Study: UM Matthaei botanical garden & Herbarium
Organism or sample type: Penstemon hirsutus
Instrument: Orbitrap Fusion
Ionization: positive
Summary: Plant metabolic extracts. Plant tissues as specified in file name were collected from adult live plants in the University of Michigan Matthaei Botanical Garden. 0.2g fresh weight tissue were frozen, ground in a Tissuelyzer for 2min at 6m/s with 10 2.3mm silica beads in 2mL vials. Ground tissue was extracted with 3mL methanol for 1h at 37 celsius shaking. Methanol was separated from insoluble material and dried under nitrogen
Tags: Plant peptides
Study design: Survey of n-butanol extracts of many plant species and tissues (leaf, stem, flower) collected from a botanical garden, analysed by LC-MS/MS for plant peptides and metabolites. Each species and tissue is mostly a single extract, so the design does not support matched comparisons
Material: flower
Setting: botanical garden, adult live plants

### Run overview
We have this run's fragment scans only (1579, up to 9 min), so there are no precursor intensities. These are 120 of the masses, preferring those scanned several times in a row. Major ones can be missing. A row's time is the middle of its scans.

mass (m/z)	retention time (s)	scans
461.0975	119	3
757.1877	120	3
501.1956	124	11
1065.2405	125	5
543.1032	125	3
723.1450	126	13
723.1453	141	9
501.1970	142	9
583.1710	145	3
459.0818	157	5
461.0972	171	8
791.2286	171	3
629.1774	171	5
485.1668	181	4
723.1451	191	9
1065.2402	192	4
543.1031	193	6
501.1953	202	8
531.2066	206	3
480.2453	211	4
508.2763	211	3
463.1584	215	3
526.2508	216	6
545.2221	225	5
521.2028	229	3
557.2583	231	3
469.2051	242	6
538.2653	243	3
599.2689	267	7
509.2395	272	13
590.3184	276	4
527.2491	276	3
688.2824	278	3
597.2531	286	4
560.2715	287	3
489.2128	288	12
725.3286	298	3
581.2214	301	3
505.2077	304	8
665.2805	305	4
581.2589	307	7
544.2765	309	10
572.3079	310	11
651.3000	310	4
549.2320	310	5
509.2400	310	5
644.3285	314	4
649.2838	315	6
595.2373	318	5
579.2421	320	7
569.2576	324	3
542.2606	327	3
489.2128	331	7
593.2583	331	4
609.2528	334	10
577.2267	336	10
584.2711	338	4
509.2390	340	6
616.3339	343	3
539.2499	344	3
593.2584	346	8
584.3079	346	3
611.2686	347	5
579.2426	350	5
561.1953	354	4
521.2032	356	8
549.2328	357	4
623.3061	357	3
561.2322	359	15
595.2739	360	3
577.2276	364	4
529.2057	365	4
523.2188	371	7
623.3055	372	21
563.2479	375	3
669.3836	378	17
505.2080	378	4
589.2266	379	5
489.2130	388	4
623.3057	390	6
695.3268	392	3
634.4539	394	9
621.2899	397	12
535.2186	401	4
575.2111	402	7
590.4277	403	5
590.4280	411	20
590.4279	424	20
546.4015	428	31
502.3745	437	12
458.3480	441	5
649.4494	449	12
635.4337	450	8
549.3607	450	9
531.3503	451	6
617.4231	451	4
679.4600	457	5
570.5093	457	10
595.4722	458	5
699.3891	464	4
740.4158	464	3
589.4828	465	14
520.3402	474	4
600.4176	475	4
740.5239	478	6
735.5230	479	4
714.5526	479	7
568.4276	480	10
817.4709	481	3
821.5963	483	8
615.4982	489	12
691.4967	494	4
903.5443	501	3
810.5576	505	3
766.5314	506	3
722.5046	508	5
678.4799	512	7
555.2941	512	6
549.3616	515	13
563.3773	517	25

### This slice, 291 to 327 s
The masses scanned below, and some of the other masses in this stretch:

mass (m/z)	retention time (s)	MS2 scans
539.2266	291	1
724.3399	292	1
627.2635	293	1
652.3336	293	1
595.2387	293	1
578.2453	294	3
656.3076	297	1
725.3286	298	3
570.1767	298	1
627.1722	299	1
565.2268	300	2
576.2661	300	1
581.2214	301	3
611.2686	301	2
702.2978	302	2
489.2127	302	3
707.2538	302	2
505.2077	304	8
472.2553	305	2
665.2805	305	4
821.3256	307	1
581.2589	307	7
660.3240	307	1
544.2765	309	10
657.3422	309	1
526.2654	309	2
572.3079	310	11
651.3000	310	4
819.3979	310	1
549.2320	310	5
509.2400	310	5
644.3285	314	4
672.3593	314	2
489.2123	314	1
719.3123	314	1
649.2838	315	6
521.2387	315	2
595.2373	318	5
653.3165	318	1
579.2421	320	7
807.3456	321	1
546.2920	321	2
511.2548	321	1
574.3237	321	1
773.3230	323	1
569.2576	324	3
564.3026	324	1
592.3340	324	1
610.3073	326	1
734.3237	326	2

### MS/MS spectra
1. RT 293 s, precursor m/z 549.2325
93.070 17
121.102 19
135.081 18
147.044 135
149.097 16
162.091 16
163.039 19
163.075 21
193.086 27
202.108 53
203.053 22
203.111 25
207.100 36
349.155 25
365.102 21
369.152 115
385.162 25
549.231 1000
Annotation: Tentative composition C26H38NaO11+. Another ion of the same compound would help confirm this.
Peaks: 549.231: precursor; 385.162: C20H26NaO6+; 369.152: C16H26NaO8+; 207.100: C10H16NaO3+; 203.053: C6H12NaO6+; 193.086: C11H13O3+; 163.075: C10H11O2+; 163.039: C9H7O3+; 149.097: C10H13O+; 147.044: C9H7O2+; 135.081: C9H11O+; 121.102: C9H13+; 93.070: C7H9+

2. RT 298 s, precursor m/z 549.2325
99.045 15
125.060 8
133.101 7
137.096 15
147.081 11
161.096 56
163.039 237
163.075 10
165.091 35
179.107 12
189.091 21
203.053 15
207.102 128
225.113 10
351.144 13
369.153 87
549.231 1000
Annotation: By mass alone: 137.096 C9H13O+, 99.045 C5H7O2+. Ranked ion formulas (unconfirmed): C26H38NaO11+ 0.16.

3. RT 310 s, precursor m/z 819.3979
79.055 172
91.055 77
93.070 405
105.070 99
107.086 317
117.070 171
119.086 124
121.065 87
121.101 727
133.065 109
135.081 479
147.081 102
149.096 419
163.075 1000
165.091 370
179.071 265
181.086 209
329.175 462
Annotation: By mass alone: 135.081 C9H11O+, 121.101 C9H13+, 121.065 C8H9O+, 119.086 C9H11+, 117.070 C9H9+, 107.086 C8H11+, 105.070 C8H9+, 93.070 C7H9+, 91.055 C7H7+, 79.055 C6H7+.

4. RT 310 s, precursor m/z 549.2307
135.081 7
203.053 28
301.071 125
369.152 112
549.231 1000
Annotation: Likely formula C26H38O11 ([M+Na]+, ion C26H38NaO11+). Likely class: Prenol lipids.
Possible structures for C26H38O11 [M+Na]+ (probability): CC(=CCOC1OC(CO)C(O)C(O)C1O)CCC=C(C)C(=O)OC1CC(C)C2C(O)OC=C(C=O)C12 (in silico) (0.10); CC(=CCO)CCC=C(C)C(=O)OC1CC(C)C2C(OC3OC(CO)C(O)C(O)C3O)OC=C(C=O)C12 (0.05); none of these (0.85)
Peaks: 549.231: precursor; 369.152: C16H26NaO8+; 301.071: C16H13O6+; 203.053: C6H12NaO6+; 135.081: C9H11O+

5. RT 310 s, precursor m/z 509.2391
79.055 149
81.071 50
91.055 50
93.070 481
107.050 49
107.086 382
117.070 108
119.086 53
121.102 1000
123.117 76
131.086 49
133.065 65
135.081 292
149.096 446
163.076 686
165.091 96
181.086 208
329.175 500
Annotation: The ion is C26H37O10+.
Peaks: 329.175: C20H25O4+; 181.086: C10H13O3+; 165.091: C10H13O2+; 163.076: C10H11O2+; 149.096: C10H13O+; 135.081: C9H11O+; 133.065: C9H9O+; 131.086: C10H11+; 123.117: C9H15+; 121.102: C9H13+; 119.086: C9H11+; 117.070: C9H9+; 107.086: C8H11+; 107.050: C7H7O+; 93.070: C7H9+; 91.055: C7H7+; 81.071: C6H9+; 79.055: C6H7+

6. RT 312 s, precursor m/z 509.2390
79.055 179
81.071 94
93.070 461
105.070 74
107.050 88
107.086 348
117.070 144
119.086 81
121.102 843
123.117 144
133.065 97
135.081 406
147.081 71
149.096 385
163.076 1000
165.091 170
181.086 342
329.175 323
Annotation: The ion is C26H37O10+.
Peaks: 329.175: C20H25O4+; 181.086: C10H13O3+; 165.091: C10H13O2+; 163.076: C10H11O2+; 149.096: C10H13O+; 147.081: C10H11O+; 135.081: C9H11O+; 133.065: C9H9O+; 123.117: C9H15+; 121.102: C9H13+; 119.086: C9H11+; 117.070: C9H9+; 107.086: C8H11+; 107.050: C7H7O+; 105.070: C8H9+; 93.070: C7H9+; 81.071: C6H9+; 79.055: C6H7+

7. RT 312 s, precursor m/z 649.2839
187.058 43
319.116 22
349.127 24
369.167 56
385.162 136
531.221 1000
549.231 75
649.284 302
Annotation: Likely formula C31H46O13 ([M+Na]+, ion C31H46NaO13+).
Peaks: 649.284: precursor; 549.231: C26H38NaO11+; 385.162: C20H26NaO6+; 369.167: C20H26NaO5+; 187.058: C6H12NaO5+

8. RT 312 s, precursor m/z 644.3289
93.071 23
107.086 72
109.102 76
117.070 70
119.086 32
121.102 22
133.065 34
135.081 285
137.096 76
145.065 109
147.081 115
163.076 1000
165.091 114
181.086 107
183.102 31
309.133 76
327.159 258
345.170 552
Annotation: Comes out with scan 7, and the two masses fit one molecule, C31H46O13, as [M+Na]+ there and [M+NH4]+ here. The ion is then C31H50NO13+.
Peaks: 345.170: C20H25O5+; 327.159: C20H23O4+; 309.133: C16H21O6+; 181.086: C10H13O3+; 165.091: C10H13O2+; 163.076: C10H11O2+; 147.081: C10H11O+; 145.065: C10H9O+; 137.096: C9H13O+; 135.081: C9H11O+; 117.070: C9H9+; 109.102: C8H13+; 107.086: C8H11+

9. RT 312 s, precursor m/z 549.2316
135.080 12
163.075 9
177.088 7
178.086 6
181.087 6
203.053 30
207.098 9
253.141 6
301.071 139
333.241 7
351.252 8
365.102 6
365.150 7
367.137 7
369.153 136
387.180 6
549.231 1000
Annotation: Likely formula C26H38O11 ([M+Na]+, ion C26H38NaO11+). Likely class: Prenol lipids.
Possible structures for C26H38O11 [M+Na]+ (probability): CC(=CCOC1OC(CO)C(O)C(O)C1O)CCC=C(C)C(=O)OC1CC(C)C2C(O)OC=C(C=O)C12 (in silico) (0.10); CC(=CCO)CCC=C(C)C(=O)OC1CC(C)C2C(OC3OC(CO)C(O)C(O)C3O)OC=C(C=O)C12 (0.05); none of these (0.85)
Peaks: 549.231: precursor; 369.153: C16H26NaO8+; 367.137: C16H24NaO8+; 301.071: C16H13O6+; 253.141: C12H22NaO4+; 207.098: C10H16NaO3+; 203.053: C6H12NaO6+; 177.088: C9H14NaO2+; 163.075: C10H11O2+; 135.080: C9H11O+

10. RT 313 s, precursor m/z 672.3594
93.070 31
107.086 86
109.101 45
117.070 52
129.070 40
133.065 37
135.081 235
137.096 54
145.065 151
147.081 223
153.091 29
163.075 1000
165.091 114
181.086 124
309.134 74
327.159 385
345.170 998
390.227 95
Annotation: Likely formula C33H50O13 ([M+NH4]+, ion C33H54NO13+).
Peaks: 390.227: C22H32NO5+; 345.170: C20H25O5+; 327.159: C20H23O4+; 309.134: C16H21O6+; 181.086: C10H13O3+; 165.091: C10H13O2+; 163.075: C10H11O2+; 147.081: C10H11O+; 145.065: C10H9O+; 137.096: C9H13O+; 135.081: C9H11O+; 117.070: C9H9+; 109.101: C8H13+; 107.086: C8H11+

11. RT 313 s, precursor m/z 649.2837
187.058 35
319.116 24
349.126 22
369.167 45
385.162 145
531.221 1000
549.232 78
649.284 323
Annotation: Likely formula C31H46O13 ([M+Na]+, ion C31H46NaO13+).
Peaks: 649.284: precursor; 385.162: C20H26NaO6+; 369.167: C20H26NaO5+

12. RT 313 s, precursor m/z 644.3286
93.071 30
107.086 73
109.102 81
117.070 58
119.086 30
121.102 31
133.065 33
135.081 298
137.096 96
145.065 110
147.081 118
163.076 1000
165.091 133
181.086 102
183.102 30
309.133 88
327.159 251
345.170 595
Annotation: Elutes with scan 7, and the two masses fit one molecule, C31H46O13, as [M+Na]+ there and [M+NH4]+ here. So this ion is probably C31H50NO13+.
Peaks: 345.170: C20H25O5+; 327.159: C20H23O4+; 309.133: C16H21O6+; 181.086: C10H13O3+; 165.091: C10H13O2+; 163.076: C10H11O2+; 147.081: C10H11O+; 145.065: C10H9O+; 137.096: C9H13O+; 135.081: C9H11O+; 117.070: C9H9+; 109.102: C8H13+; 107.086: C8H11+

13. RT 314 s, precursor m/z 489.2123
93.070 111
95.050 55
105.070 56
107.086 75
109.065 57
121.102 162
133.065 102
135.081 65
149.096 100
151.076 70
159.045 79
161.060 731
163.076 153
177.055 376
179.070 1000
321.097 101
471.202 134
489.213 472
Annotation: The ion is C26H33O9+.
Peaks: 489.213: precursor; 471.202: C26H31O8+ loss of H2O; 321.097: C16H17O7+; 179.070: C10H11O3+; 177.055: C10H9O3+; 163.076: C10H11O2+; 161.060: C10H9O2+; 159.045: C10H7O2+; 151.076: C9H11O2+; 149.096: C10H13O+; 135.081: C9H11O+; 133.065: C9H9O+; 121.102: C9H13+; 109.065: C7H9O+; 107.086: C8H11+; 105.070: C8H9+; 95.050: C6H7O+; 93.070: C7H9+

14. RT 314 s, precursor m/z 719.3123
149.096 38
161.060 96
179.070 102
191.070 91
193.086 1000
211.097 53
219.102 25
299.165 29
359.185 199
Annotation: Tentative composition C33H51O17+. Likely class: Prenol lipids.
Peaks: 359.185: C21H27O5+; 211.097: C11H15O4+; 193.086: C11H13O3+; 191.070: C11H11O3+; 179.070: C10H11O3+; 161.060: C10H9O2+

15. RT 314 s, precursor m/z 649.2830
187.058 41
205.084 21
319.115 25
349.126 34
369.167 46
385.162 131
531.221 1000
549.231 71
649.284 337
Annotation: Likely formula C31H46O13 ([M+Na]+, ion C31H46NaO13+).
Peaks: 649.284: precursor; 549.231: C26H38NaO11+; 385.162: C20H26NaO6+; 369.167: C20H26NaO5+; 187.058: C6H12NaO5+

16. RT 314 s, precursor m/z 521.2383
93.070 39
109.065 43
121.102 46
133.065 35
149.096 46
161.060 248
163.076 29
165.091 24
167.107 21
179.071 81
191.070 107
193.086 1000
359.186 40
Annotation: The ion is C27H37O10+.
Peaks: 193.086: C11H13O3+; 191.070: C11H11O3+; 179.071: C10H11O3+; 161.060: C10H9O2+; 149.096: C10H13O+; 121.102: C9H13+; 109.065: C7H9O+

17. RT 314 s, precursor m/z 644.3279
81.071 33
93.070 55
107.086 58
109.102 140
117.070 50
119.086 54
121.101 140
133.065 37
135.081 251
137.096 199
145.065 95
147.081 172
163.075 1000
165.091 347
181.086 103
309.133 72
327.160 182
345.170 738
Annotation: Elutes with scan 7, and together they fit one molecule, C31H46O13, as [M+Na]+ there and [M+NH4]+ here. The ion is then C31H50NO13+.
Peaks: 345.170: C20H25O5+; 327.160: C20H23O4+; 309.133: C16H21O6+; 181.086: C10H13O3+; 165.091: C10H13O2+; 163.075: C10H11O2+; 147.081: C10H11O+; 145.065: C10H9O+; 137.096: C9H13O+; 135.081: C9H11O+; 121.101: C9H13+; 119.086: C9H11+; 117.070: C9H9+; 109.102: C8H13+; 107.086: C8H11+; 93.070: C7H9+

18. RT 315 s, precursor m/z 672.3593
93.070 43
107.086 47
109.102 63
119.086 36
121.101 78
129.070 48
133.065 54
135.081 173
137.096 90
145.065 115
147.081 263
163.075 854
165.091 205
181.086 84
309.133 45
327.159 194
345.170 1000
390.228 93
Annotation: Likely formula C33H50O13 ([M+NH4]+, ion C33H54NO13+).
Peaks: 390.228: C22H32NO5+; 345.170: C20H25O5+; 327.159: C20H23O4+; 309.133: C16H21O6+; 181.086: C10H13O3+; 165.091: C10H13O2+; 163.075: C10H11O2+; 147.081: C10H11O+; 145.065: C10H9O+; 137.096: C9H13O+; 135.081: C9H11O+; 133.065: C9H9O+; 129.070: C10H9+; 121.101: C9H13+; 109.102: C8H13+; 107.086: C8H11+; 93.070: C7H9+

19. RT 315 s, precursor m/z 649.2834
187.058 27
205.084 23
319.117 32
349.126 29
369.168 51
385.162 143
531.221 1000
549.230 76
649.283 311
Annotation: Likely formula C31H46O13 ([M+Na]+, ion C31H46NaO13+).
Peaks: 649.283: precursor; 549.230: C26H38NaO11+; 385.162: C20H26NaO6+; 369.168: C20H26NaO5+

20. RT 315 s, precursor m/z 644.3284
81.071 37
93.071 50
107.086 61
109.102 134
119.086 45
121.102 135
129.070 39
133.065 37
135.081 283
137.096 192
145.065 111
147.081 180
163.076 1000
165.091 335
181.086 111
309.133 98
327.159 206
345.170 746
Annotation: Comes out with scan 7, and the two masses fit one molecule, C31H46O13, as [M+Na]+ there and [M+NH4]+ here. The ion is then C31H50NO13+.
Peaks: 345.170: C20H25O5+; 327.159: C20H23O4+; 309.133: C16H21O6+; 181.086: C10H13O3+; 165.091: C10H13O2+; 163.076: C10H11O2+; 147.081: C10H11O+; 145.065: C10H9O+; 137.096: C9H13O+; 135.081: C9H11O+; 121.102: C9H13+; 119.086: C9H11+; 109.102: C8H13+; 107.086: C8H11+; 93.071: C7H9+

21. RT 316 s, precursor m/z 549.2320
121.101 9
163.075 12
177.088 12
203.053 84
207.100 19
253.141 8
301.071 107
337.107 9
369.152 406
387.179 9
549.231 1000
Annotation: Likely formula C26H38O11 ([M+Na]+, ion C26H38NaO11+). Likely class: Prenol lipids.
Possible structures for C26H38O11 [M+Na]+ (probability): CC(=CCOC1OC(CO)C(O)C(O)C1O)CCC=C(C)C(=O)OC1CC(C)C2C(O)OC=C(C=O)C12 (in silico) (0.10); CC(=CCO)CCC=C(C)C(=O)OC1CC(C)C2C(OC3OC(CO)C(O)C(O)C3O)OC=C(C=O)C12 (0.05); none of these (0.85)
Peaks: 549.231: precursor; 369.152: C16H26NaO8+; 301.071: C16H13O6+; 207.100: C10H16NaO3+; 203.053: C6H12NaO6+

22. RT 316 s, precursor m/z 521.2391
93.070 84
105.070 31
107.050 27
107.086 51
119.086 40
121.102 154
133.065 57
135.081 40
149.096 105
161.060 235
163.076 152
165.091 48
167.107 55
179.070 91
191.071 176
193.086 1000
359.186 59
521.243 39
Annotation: The ion is C27H37O10+.
Peaks: 521.243: precursor; 359.186: C21H27O5+; 193.086: C11H13O3+; 191.071: C11H11O3+; 179.070: C10H11O3+; 167.107: C10H15O2+; 165.091: C10H13O2+; 163.076: C10H11O2+; 161.060: C10H9O2+; 149.096: C10H13O+; 133.065: C9H9O+; 121.102: C9H13+; 119.086: C9H11+; 107.086: C8H11+; 93.070: C7H9+

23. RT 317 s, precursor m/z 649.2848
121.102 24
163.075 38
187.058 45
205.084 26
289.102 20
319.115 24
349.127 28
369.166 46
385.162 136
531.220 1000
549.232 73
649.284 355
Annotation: Likely formula C31H46O13 ([M+Na]+, ion C31H46NaO13+).
Peaks: 649.284: precursor; 531.220: C26H36NaO10+; 385.162: C20H26NaO6+; 187.058: C6H12NaO5+

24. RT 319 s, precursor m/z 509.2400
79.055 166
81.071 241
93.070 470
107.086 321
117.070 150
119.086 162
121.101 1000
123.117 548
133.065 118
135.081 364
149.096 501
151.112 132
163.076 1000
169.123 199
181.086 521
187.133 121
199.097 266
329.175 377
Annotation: The ion is C26H37O10+.
Peaks: 329.175: C20H25O4+; 199.097: C10H15O4+; 187.133: C10H19O3+; 181.086: C10H13O3+; 169.123: C10H17O2+; 163.076: C10H11O2+; 151.112: C10H15O+; 149.096: C10H13O+; 135.081: C9H11O+; 133.065: C9H9O+; 123.117: C9H15+; 121.101: C9H13+; 119.086: C9H11+; 117.070: C9H9+; 107.086: C8H11+; 93.070: C7H9+; 81.071: C6H9+; 79.055: C6H7+

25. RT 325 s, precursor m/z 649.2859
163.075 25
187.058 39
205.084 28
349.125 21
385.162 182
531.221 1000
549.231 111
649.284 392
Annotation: Likely formula C31H46O13 ([M+Na]+, ion C31H46NaO13+).
Peaks: 649.284: precursor; 549.231: C26H38NaO11+; 385.162: C20H26NaO6+

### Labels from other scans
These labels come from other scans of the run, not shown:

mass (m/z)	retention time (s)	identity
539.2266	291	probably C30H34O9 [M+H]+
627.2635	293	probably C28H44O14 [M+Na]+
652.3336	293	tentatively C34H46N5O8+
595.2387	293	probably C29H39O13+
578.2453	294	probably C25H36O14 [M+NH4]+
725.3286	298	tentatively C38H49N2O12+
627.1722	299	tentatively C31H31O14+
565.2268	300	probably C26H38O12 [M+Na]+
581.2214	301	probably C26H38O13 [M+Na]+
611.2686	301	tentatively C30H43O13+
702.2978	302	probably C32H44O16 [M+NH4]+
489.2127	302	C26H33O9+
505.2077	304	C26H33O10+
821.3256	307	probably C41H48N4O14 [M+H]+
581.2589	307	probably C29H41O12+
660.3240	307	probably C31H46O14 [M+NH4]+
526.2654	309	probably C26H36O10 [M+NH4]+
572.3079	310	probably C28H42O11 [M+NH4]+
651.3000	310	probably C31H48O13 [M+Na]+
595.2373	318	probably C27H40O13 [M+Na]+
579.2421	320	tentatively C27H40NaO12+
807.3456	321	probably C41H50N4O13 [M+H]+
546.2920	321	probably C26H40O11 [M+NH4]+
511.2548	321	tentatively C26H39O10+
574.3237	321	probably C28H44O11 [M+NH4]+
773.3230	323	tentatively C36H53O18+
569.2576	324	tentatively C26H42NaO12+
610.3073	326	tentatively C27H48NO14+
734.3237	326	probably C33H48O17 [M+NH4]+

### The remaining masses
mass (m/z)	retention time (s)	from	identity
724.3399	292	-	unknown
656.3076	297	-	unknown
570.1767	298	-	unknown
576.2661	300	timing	probably [M+NH4]+ of the molecule that gives 581.2214 (C26H38O13)
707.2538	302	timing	probably [M+Na]+ of the molecule that gives 702.2978 (C32H44O16)
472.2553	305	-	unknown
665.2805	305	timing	probably [M+Na]+ of the molecule that gives 660.3240 (C31H46O14)
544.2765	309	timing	probably [M+NH4]+ of the molecule that gives 549.2320 (C26H38O11)
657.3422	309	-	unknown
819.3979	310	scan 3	unknown
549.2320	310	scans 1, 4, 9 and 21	probably C26H38O11 [M+Na]+
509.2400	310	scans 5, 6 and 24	C26H37O10+
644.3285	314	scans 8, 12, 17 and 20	probably C31H46O13 [M+NH4]+
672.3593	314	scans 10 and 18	probably C33H50O13 [M+NH4]+
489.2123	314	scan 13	C26H33O9+
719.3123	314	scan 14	tentatively C33H51O17+
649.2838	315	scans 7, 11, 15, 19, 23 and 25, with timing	probably [M+Na]+ of the molecule that gives 644.3285 (C31H46O13)
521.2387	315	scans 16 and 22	C27H37O10+
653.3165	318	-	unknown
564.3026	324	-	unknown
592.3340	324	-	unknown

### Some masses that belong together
- At 301 s, 2 masses probably come from one molecule, C26H38O13: 581.2214 [M+Na]+ and 576.2661 [M+NH4]+.
- At 302 s, 2 masses probably come from one molecule, C32H44O16: 702.2978 [M+NH4]+ and 707.2538 [M+Na]+.
- At 307 s, 2 masses probably come from one molecule, C31H46O14: 660.3240 [M+NH4]+ and 665.2805 [M+Na]+.
- At 310 s, 2 masses probably come from one molecule, C26H38O11: 549.2320 [M+Na]+ and 544.2765 [M+NH4]+.
- At 314 s, 2 masses probably come from one molecule, C31H46O13: 644.3285 [M+NH4]+ and 649.2838 [M+Na]+.